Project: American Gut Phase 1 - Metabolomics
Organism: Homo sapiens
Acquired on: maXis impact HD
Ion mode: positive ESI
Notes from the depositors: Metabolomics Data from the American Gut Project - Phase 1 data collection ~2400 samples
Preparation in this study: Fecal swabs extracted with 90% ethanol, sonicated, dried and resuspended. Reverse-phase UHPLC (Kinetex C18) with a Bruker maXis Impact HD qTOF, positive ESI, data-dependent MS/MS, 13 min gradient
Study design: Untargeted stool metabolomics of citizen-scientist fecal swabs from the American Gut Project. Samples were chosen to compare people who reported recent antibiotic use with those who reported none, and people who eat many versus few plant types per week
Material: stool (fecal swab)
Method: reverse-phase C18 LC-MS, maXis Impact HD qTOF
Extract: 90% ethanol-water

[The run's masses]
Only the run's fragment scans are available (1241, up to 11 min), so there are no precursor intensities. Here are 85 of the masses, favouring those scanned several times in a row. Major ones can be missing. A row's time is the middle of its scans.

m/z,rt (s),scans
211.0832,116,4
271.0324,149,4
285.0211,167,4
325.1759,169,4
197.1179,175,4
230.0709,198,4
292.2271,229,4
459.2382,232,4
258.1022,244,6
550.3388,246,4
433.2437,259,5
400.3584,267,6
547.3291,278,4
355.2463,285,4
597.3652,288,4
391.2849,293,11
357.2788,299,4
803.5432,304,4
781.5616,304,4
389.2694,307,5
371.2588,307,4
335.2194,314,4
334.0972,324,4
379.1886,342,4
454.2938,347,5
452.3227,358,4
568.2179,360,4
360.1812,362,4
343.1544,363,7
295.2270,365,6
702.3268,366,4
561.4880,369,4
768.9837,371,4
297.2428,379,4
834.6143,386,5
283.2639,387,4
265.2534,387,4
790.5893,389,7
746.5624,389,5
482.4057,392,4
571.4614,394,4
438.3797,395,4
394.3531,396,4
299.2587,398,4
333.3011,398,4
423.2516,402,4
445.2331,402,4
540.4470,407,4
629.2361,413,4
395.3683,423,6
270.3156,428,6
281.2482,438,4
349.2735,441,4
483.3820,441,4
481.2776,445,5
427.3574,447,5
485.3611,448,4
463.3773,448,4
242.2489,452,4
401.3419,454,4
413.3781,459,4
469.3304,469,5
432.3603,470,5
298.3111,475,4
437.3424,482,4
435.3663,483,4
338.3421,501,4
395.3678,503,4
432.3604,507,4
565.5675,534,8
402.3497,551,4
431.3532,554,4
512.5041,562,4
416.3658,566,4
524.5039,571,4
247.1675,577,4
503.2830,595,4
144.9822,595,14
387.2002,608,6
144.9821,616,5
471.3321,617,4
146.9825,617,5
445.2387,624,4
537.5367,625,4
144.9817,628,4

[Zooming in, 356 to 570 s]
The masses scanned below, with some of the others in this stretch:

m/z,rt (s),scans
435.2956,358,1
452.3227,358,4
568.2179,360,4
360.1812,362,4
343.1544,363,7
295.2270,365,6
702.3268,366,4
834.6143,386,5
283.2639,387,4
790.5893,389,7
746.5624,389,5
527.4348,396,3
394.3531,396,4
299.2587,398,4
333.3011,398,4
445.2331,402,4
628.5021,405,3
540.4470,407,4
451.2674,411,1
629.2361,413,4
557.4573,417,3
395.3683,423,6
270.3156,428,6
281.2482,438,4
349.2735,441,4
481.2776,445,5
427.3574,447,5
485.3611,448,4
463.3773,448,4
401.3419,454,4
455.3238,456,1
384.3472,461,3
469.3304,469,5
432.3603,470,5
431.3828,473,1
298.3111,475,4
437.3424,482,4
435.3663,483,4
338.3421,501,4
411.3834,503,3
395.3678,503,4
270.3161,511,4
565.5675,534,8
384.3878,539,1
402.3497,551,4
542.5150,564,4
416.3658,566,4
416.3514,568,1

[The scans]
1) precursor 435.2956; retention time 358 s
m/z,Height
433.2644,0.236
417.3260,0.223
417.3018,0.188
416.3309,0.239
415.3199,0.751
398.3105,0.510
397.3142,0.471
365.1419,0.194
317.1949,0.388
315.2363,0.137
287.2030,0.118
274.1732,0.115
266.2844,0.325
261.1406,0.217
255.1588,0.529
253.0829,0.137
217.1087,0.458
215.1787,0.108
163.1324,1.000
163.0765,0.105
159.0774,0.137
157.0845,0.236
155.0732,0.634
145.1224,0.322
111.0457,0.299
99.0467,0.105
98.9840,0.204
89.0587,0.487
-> [M+H]+ of C22H42O8; probably Bis[2-(2-butoxyethoxy)ethyl] hexandioate, CCCCOCCOCCOC(=O)CCCCC(=O)OCCOCCOCCCC or a near isomer. Much of the strong signal is not assigned to this ion.

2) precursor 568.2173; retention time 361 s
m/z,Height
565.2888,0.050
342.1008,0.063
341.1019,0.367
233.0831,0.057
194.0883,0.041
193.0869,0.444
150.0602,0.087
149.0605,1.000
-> Ion formula probably C30H34NO10+. Another ion of the same compound would help confirm this.

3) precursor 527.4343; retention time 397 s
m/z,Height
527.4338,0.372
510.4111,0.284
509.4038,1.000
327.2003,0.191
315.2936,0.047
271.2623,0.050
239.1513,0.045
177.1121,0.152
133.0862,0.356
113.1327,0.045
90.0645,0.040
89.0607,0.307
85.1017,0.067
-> Low-mass fragments fit 133.0862 C6H13O3+, 85.1017 C6H13+. Possible markers: 133.0862 (polyethylene glycol unit). No formula scored well. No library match.

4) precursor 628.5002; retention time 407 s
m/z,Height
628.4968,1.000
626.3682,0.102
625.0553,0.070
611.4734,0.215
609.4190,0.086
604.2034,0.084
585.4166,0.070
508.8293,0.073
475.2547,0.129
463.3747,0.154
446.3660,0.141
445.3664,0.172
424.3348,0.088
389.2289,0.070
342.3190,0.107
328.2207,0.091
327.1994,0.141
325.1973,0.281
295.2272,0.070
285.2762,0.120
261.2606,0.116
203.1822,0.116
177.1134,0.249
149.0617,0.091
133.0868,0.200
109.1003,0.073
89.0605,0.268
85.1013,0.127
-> Precursor loses NH3 to 611.4734. Low-mass fragments fit 109.1003 C8H13+, 89.0605 C4H9O2+, 85.1013 C6H13+. Possible markers: 89.0605 (polyethylene glycol unit). No formula scored well. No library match.

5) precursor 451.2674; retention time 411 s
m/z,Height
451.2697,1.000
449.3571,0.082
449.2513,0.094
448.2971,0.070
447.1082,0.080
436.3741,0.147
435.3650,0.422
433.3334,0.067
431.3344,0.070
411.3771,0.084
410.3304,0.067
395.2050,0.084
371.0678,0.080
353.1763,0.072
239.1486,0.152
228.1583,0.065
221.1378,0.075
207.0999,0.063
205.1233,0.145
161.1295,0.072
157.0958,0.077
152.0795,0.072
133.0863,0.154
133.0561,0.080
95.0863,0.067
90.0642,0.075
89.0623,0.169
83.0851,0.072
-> Precursor loses C4H8 to 395.2050. Low-mass fragments fit 133.0863 C6H13O3+, 95.0863 C7H11+, 83.0851 C6H11+. Possible markers: 133.0863 (polyethylene glycol unit). No formula scored well. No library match.

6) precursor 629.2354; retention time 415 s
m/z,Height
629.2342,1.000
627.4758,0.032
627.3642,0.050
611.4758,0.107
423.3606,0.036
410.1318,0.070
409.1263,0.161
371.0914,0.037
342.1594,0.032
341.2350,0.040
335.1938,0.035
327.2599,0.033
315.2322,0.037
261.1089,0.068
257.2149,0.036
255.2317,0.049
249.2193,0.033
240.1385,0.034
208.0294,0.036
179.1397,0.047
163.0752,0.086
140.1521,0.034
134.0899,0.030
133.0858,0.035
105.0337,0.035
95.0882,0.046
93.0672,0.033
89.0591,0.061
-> Low-mass fragments fit 133.0858 C6H13O3+, 89.0591 C4H9O2+. Possible markers: 133.0858 (polyethylene glycol unit), 89.0591 (polyethylene glycol unit). No formula scored well. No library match.

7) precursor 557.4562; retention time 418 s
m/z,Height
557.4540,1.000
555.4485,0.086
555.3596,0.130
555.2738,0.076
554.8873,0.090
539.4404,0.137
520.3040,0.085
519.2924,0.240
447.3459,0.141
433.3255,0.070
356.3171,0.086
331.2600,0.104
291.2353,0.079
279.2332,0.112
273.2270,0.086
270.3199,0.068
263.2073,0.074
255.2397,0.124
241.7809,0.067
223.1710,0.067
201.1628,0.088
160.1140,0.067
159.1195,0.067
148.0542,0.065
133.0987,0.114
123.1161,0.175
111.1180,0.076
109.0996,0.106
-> Ion formula probably C36H61O4+.

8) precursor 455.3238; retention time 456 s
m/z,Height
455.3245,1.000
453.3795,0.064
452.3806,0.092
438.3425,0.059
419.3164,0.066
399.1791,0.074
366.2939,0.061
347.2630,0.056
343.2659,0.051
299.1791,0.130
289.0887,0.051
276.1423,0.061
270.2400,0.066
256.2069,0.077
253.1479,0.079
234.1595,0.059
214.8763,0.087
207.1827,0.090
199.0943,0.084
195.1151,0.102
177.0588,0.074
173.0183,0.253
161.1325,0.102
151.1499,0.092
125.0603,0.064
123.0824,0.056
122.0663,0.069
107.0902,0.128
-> Low-mass fragments fit 161.1325 C12H17+, 125.0603 C7H9O2+. No formula scored well. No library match.

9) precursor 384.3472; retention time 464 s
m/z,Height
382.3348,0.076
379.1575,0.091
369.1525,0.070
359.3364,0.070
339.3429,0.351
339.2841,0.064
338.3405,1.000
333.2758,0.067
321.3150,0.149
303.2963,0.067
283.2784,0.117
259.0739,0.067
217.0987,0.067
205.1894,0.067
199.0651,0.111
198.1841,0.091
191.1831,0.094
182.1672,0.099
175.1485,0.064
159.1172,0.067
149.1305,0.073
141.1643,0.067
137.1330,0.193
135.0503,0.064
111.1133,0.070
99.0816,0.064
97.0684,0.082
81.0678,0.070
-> Ion formula C23H46NO3+; adduct and structure open. Confidence 0.99.
Fragment ions:
  338.3405: C22H44NO+ loss of CH2O2
  321.3150: C22H41O+ loss of CH5NO2
  198.1841: C12H24NO+
  175.1485: C13H19+
  159.1172: C12H15+
  141.1643: C10H21+
  137.1330: C10H17+

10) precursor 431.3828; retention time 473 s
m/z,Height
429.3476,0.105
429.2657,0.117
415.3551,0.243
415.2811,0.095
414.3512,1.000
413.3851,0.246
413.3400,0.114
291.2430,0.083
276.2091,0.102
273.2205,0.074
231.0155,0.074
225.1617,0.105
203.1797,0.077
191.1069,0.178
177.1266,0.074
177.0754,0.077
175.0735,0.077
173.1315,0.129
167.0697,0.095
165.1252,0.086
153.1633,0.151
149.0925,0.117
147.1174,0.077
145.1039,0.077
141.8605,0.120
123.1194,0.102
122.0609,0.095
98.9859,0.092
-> Low-mass fragments fit 173.1315 C13H17+, 153.1633 C11H21+, 147.1174 C11H15+. No formula scored well. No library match.

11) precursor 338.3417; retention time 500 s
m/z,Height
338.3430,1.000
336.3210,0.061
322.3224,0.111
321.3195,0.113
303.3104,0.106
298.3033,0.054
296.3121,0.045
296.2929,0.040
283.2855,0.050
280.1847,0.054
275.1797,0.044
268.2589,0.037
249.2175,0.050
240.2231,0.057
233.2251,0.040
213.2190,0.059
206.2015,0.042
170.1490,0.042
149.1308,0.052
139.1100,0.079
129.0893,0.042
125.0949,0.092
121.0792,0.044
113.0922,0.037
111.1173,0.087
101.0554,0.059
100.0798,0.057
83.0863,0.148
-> A weak lead: FA 22:1 amide, C22H43NO, [M+H]+.

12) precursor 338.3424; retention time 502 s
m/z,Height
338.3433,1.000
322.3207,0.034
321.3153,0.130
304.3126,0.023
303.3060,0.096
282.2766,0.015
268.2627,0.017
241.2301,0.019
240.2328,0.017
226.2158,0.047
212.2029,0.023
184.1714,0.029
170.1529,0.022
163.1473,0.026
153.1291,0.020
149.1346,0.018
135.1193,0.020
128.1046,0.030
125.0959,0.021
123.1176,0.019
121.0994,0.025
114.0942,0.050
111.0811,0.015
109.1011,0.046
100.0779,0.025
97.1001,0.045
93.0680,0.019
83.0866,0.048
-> Ion formula C22H44NO+; adduct and structure open. A better scan would help confirm this.

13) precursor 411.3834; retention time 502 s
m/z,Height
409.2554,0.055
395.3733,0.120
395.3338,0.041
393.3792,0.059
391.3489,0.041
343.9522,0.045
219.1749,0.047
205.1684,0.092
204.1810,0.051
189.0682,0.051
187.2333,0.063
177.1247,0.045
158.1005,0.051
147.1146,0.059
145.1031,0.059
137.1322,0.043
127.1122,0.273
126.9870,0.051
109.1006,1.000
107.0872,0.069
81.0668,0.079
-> Ion formula C26H51O3+; adduct and structure open. A better scan would help confirm this. Confidence 0.96.
Fragment ions:
  219.1749: C15H23O+
  137.1322: C10H17+
  127.1122: C8H15O+
  109.1006: C8H13+

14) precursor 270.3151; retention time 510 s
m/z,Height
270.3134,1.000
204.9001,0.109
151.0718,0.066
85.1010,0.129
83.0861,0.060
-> Ion formula C18H40N+; adduct and structure open. Confidence 1.00. Class: Organonitrogen compounds.
Fragment ions:
  270.3134: C18H40N+ (precursor)
  85.1010: C6H13+
  83.0861: C6H11+

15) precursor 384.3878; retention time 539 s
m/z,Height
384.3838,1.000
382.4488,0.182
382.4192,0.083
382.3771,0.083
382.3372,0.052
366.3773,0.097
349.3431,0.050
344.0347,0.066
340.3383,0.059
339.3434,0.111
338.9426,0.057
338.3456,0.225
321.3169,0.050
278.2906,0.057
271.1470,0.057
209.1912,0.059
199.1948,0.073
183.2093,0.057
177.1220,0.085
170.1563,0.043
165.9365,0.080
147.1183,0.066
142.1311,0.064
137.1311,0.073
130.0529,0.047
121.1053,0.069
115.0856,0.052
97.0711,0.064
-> Precursor loses H2O to 366.3773, C2H6O to 338.3456. Low-mass fragments fit 115.0856 C5H11N2O+. No formula scored well. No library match.

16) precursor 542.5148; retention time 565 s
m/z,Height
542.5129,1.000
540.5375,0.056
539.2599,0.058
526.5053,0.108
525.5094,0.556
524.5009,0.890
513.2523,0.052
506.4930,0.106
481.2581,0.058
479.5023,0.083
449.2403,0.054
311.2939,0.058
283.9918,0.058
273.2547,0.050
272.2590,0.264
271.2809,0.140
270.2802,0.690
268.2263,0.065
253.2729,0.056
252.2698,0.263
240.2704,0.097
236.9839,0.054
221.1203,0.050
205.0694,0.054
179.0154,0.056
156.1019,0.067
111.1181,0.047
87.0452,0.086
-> C33H68NO4+; most likely C33H67NO4 as [M+H]+. No structure assigned. Confidence 0.94. Class: Sphingolipids.
Fragment ions:
  542.5129: C33H68NO4+ (precursor)
  524.5009: C33H66NO3+ loss of H2O
  506.4930: C33H64NO2+ loss of 2 H2O
  311.2939: C20H39O2+
  272.2590: C16H34NO2+
  270.2802: C17H36NO+
  268.2263: C16H30NO2+
  156.1019: C8H14NO2+

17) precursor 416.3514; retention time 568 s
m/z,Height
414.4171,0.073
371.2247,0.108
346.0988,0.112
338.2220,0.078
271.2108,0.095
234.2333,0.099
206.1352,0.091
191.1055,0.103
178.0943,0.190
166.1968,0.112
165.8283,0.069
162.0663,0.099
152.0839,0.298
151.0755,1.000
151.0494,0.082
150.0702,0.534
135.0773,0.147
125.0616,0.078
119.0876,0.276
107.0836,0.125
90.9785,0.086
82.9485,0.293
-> Ion formula probably C27H46NO2+.

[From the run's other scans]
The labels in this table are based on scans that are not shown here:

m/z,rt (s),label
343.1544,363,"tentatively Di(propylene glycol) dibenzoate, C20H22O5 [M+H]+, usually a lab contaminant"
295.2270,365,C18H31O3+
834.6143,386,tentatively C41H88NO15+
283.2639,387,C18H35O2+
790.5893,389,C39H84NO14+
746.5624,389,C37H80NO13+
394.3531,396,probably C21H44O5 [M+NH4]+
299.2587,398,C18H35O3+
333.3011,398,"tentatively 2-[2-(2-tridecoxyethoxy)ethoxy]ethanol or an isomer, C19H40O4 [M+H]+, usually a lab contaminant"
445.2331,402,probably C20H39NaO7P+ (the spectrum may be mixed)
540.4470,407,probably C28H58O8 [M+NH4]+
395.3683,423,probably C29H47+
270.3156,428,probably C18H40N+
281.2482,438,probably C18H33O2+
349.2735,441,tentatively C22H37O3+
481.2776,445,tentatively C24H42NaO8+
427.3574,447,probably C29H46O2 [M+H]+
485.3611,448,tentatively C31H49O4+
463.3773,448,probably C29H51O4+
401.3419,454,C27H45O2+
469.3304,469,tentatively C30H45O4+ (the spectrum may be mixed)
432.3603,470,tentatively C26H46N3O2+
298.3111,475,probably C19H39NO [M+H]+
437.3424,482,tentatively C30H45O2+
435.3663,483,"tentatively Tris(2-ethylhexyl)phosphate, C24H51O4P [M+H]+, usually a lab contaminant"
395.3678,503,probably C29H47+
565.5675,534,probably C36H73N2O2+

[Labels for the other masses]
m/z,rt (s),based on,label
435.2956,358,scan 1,"likely Bis[2-(2-butoxyethoxy)ethyl] hexandioate or an isomer, C22H42O8 [M+H]+ (the spectrum may be mixed), usually a lab contaminant"
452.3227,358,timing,"probably [M+NH4]+ of the molecule that gives 435.2956 (likely Bis[2-(2-butoxyethoxy)ethyl] hexandioate or an isomer), usually a lab contaminant"
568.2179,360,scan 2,tentatively C30H34NO10+
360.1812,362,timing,"probably [M+NH4]+ of the molecule that gives 343.1544 (tentatively Di(propylene glycol) dibenzoate), usually a lab contaminant"
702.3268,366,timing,"probably [2M+NH4]+ of the molecule that gives 343.1544 (tentatively Di(propylene glycol) dibenzoate), usually a lab contaminant"
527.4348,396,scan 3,no label
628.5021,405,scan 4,no label
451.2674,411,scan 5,no label
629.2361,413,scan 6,no label
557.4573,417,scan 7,tentatively C36H61O4+
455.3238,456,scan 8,no label
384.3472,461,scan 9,C23H46NO3+
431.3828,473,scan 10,no label
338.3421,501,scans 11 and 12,"tentatively FA 22:1 amide, C22H43NO [M+H]+, usually a lab contaminant"
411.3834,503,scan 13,probably C26H51O3+
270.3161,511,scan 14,C18H40N+
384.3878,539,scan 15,no label
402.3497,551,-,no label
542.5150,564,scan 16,probably C33H67NO4 [M+H]+
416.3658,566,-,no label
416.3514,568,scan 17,tentatively C27H46NO2+

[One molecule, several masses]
- At 358 s, 2 masses probably come from one molecule, likely Bis[2-(2-butoxyethoxy)ethyl] hexandioate or an isomer (C22H42O8), usually a lab contaminant: 435.2956 [M+H]+ and 452.3227 [M+NH4]+.
- At 363 s, 3 masses probably come from one molecule, tentatively Di(propylene glycol) dibenzoate (C20H22O5), usually a lab contaminant: 343.1544 [M+H]+, 360.1812 [M+NH4]+ and 702.3268 [2M+NH4]+.